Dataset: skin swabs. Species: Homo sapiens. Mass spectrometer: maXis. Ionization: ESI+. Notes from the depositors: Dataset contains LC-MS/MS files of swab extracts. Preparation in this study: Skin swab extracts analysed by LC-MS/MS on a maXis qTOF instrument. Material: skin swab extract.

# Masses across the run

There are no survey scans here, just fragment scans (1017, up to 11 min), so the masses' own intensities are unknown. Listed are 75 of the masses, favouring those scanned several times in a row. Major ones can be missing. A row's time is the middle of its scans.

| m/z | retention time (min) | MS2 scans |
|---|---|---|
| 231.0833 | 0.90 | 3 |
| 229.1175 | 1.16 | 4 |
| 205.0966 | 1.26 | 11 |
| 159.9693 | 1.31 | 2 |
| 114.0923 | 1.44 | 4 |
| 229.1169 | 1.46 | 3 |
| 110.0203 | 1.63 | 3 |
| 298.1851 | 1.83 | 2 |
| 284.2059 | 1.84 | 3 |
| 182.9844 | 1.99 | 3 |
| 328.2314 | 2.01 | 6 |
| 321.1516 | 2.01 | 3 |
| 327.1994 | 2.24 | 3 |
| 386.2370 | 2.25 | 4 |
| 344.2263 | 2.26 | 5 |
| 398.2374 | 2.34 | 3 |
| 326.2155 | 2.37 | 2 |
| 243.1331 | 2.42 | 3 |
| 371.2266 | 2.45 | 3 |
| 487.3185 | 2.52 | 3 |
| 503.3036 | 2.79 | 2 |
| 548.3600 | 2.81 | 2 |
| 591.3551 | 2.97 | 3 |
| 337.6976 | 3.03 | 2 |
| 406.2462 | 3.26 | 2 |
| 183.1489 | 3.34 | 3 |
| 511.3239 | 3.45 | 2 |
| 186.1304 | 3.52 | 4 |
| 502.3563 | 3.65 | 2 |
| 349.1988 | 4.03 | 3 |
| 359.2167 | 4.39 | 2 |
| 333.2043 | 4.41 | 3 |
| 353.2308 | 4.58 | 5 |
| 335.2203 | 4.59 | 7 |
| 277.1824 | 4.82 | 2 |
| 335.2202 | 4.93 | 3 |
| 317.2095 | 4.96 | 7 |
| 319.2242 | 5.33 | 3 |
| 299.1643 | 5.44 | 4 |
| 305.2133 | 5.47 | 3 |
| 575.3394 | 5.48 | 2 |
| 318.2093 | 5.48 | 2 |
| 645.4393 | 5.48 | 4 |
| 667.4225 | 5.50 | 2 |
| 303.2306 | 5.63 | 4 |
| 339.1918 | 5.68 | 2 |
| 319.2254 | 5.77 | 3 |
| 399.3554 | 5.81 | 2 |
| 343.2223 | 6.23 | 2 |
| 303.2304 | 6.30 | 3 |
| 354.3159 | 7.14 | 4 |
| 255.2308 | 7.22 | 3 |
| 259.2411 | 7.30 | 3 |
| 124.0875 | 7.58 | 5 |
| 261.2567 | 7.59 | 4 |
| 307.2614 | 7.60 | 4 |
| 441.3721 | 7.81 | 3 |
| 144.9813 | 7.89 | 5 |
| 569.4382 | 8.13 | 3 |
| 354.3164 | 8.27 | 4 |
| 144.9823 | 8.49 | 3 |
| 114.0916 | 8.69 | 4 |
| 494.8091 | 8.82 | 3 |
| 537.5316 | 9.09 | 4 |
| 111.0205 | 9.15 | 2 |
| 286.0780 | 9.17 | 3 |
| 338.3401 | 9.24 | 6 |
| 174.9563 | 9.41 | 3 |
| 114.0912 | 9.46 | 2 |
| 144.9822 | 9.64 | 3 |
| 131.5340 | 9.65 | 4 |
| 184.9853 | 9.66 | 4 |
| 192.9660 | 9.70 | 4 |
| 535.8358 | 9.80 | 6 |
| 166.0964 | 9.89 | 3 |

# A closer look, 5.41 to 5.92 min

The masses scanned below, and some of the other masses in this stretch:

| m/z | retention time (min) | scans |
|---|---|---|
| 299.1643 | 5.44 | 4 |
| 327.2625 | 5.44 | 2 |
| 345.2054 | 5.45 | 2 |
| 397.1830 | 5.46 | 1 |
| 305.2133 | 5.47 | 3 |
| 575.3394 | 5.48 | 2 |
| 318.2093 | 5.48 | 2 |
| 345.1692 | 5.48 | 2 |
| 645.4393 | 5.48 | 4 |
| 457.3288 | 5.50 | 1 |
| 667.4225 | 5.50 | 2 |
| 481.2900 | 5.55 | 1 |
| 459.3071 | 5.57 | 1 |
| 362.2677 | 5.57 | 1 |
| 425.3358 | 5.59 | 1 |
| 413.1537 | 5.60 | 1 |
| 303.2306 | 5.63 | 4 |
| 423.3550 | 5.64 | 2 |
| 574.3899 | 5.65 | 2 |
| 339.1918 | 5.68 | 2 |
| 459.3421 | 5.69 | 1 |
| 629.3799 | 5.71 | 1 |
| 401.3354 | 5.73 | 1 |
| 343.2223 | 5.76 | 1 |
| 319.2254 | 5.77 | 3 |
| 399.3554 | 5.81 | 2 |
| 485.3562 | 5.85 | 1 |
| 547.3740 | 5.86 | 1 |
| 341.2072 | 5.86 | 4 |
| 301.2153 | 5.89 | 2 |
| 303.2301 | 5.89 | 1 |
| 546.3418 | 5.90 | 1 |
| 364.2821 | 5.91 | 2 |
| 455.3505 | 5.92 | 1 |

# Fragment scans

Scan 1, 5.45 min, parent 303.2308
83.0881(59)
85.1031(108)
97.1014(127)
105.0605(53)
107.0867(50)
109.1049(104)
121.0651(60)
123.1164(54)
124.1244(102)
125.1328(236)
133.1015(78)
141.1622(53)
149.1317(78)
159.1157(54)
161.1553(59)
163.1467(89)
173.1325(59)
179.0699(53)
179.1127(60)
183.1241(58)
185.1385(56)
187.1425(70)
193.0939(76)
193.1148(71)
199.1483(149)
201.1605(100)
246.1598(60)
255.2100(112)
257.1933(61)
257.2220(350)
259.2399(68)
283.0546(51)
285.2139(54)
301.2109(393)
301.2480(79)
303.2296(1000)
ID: Losses from the precursor: CO2 to 259.2399. Ion formula C20H31O2+; adduct and structure open.

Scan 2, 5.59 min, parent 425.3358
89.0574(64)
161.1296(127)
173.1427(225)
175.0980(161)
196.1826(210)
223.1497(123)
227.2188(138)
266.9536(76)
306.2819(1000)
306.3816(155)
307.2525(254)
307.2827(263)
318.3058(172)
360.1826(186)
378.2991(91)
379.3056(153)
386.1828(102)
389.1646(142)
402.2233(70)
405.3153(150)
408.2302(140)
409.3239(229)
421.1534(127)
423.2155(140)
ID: Formula candidates: C24H45N2O4+ 0.16. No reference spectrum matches.

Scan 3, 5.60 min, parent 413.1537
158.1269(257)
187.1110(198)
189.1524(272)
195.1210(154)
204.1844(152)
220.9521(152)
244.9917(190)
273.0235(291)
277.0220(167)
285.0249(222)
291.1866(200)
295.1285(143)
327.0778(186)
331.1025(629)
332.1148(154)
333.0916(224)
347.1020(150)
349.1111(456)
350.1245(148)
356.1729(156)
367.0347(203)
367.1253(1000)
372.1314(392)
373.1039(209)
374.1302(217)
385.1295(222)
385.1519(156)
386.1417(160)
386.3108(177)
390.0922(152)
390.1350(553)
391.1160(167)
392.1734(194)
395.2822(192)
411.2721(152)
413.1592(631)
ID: Losses from the precursor: HCN to 386.1417. Fragments with one fitting formula: 158.1269 C7H16N3O+. No formula scored well. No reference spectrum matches.

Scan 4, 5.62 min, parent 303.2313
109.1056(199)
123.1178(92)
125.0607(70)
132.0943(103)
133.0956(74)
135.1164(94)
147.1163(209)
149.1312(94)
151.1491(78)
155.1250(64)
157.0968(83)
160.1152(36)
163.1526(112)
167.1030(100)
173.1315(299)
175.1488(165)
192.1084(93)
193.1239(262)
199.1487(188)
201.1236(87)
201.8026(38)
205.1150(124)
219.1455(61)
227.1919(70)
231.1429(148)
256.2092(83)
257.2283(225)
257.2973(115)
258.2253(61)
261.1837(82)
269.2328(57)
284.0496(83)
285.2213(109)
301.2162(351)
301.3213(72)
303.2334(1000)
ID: Losses from the precursor: H2O to 285.2213, C3H6 to 261.1837. Ion formula C20H31O2+; adduct and structure open.

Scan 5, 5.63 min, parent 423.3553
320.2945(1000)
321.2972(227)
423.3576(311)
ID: Tentatively CCCCCC=CCC=CCCCCCCCC(=O)NCCC[N+](C)(C)CC(=O)[O-] or a related isomer (C25H46N2O3, [M+H]+).

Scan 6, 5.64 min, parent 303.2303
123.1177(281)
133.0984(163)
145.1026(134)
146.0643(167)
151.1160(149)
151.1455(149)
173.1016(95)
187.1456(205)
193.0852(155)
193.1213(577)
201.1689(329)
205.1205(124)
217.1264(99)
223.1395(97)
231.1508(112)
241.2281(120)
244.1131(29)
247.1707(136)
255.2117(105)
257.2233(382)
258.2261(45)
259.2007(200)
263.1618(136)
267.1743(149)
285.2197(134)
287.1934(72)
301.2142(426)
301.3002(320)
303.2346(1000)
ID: Losses from the precursor: H2O to 285.2197, CH2O2 to 257.2233. C20H31O2+; most likely C20H30O2 as [M+H]+. No structure assigned.

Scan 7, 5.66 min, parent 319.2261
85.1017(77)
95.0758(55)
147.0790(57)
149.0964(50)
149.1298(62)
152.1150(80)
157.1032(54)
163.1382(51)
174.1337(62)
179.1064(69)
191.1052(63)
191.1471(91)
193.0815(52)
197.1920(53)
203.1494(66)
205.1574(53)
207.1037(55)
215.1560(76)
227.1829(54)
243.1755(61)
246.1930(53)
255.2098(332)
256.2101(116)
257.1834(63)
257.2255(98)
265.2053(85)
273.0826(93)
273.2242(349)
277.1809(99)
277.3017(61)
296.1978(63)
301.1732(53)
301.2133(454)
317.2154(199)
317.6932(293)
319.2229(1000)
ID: Losses from the precursor: H2O to 301.2133, C3H6 to 277.1809, CH2O2 + H2O to 255.2098. C20H31O3+; most likely C20H30O3 as [M+H]+. No structure assigned.

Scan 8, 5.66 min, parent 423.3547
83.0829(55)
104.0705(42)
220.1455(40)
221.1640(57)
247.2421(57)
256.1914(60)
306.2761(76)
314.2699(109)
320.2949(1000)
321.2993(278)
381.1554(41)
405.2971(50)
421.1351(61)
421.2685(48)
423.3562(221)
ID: Tentative composition C25H47N2O3+.
Possible structures for C25H46N2O3 [M+H]+ (probability): CCCCCC=CCC=CCCCCCCCC(=O)NCCC[N+](C)(C)CC(=O)[O-] (54%); something else (46%)

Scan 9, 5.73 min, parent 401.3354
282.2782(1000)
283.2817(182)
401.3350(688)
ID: Tentatively CCCCCCCCCCCCCCCC(=O)NCCN(CCO)CC(=O)O or a related isomer (C22H44N2O4, [M+H]+). This scan alone may not settle the call.

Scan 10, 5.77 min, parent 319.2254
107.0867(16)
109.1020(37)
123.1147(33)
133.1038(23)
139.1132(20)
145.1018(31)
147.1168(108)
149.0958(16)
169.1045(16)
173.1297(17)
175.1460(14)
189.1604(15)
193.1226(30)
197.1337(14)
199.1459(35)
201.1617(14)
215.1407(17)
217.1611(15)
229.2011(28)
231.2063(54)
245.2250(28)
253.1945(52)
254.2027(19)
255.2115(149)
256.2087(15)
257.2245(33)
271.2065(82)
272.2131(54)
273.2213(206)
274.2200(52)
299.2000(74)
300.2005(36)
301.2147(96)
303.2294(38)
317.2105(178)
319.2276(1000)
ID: Ion formula C20H31O3+; adduct and structure open.

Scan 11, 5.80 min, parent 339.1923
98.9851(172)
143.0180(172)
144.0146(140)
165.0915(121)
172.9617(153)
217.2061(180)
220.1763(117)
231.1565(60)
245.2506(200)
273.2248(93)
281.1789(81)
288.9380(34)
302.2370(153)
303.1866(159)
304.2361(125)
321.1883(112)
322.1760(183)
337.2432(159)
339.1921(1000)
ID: Ion formula C20H28NaO3+; adduct and structure open. Another ion of the same compound would help confirm this. Much of the strong signal is not assigned to this ion.

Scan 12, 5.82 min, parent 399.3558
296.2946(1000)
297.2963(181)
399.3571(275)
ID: C23H47N2O3+; most likely C23H46N2O3 as [M+H]+. No structure assigned. This scan alone may not settle the call.
Possible structures for C23H46N2O3 [M+H]+ (probability): pendecamaine, CCCCCCCCCCCCCCCC(=O)NCCC[N+](C)(C)CC(=O)[O-] (44%); something else (56%)

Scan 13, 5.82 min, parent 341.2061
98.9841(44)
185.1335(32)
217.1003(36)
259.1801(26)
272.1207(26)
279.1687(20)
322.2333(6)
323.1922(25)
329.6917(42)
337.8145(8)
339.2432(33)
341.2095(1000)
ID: Ion formula C20H30NaO3+; adduct and structure open. Another ion of the same compound would help confirm this.

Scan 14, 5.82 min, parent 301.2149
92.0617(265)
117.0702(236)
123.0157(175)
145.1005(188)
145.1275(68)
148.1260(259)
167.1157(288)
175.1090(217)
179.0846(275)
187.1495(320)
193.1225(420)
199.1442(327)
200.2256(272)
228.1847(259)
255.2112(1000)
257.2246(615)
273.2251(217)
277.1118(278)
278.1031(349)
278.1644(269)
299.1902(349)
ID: Losses from the precursor: CO2 to 257.2246, CH2O2 to 255.2112. Formula candidates: C20H29O2+ 0.63. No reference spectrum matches.

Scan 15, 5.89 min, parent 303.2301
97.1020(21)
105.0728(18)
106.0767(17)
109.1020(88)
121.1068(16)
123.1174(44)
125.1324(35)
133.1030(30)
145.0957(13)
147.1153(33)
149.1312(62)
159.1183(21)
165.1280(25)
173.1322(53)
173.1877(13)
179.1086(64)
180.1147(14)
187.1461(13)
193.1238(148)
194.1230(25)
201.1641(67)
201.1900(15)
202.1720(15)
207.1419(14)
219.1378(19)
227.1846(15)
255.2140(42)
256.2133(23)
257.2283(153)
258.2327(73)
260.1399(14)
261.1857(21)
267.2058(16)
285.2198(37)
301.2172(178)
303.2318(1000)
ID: Losses from the precursor: H2O to 285.2198. Tentative composition C20H31O2+.

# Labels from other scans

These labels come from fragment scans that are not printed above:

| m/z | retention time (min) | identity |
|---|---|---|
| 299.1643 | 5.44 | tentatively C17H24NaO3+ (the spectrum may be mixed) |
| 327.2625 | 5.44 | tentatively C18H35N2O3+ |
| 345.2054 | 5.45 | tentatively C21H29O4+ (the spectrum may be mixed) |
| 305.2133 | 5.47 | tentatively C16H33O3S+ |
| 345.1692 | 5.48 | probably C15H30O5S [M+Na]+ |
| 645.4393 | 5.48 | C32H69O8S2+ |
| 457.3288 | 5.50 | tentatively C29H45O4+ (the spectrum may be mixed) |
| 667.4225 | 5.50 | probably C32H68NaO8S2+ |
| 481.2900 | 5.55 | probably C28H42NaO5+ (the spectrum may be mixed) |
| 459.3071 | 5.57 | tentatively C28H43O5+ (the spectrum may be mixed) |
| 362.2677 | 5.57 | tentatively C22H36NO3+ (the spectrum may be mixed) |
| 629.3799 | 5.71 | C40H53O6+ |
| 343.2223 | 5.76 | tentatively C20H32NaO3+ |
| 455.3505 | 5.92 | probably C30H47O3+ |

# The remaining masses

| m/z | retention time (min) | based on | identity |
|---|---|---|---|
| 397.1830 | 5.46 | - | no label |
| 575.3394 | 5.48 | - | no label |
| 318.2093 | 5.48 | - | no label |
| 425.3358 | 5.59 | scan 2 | no label |
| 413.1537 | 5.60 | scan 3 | no label |
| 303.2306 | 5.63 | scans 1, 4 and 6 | probably C20H30O2 [M+H]+ |
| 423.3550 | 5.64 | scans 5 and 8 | tentatively CCCCCC=CCC=CCCCCCCCC(=O)NCCC[N+](C)(C)CC(=O)[O-] or an isomer, C25H46N2O3 [M+H]+ |
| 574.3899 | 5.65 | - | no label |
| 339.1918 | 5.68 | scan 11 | probably C20H28NaO3+ (the spectrum may be mixed) |
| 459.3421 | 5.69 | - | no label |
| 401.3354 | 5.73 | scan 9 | tentatively CCCCCCCCCCCCCCCC(=O)NCCN(CCO)CC(=O)O or an isomer, C22H44N2O4 [M+H]+, usually a lab contaminant |
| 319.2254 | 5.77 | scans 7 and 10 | probably C20H30O3 [M+H]+ |
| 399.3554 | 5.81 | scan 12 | probably C23H46N2O3 [M+H]+ |
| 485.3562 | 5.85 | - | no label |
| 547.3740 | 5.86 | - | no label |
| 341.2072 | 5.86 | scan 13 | probably C20H30NaO3+ |
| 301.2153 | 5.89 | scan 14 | no label |
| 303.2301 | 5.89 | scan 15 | tentatively C20H31O2+ |
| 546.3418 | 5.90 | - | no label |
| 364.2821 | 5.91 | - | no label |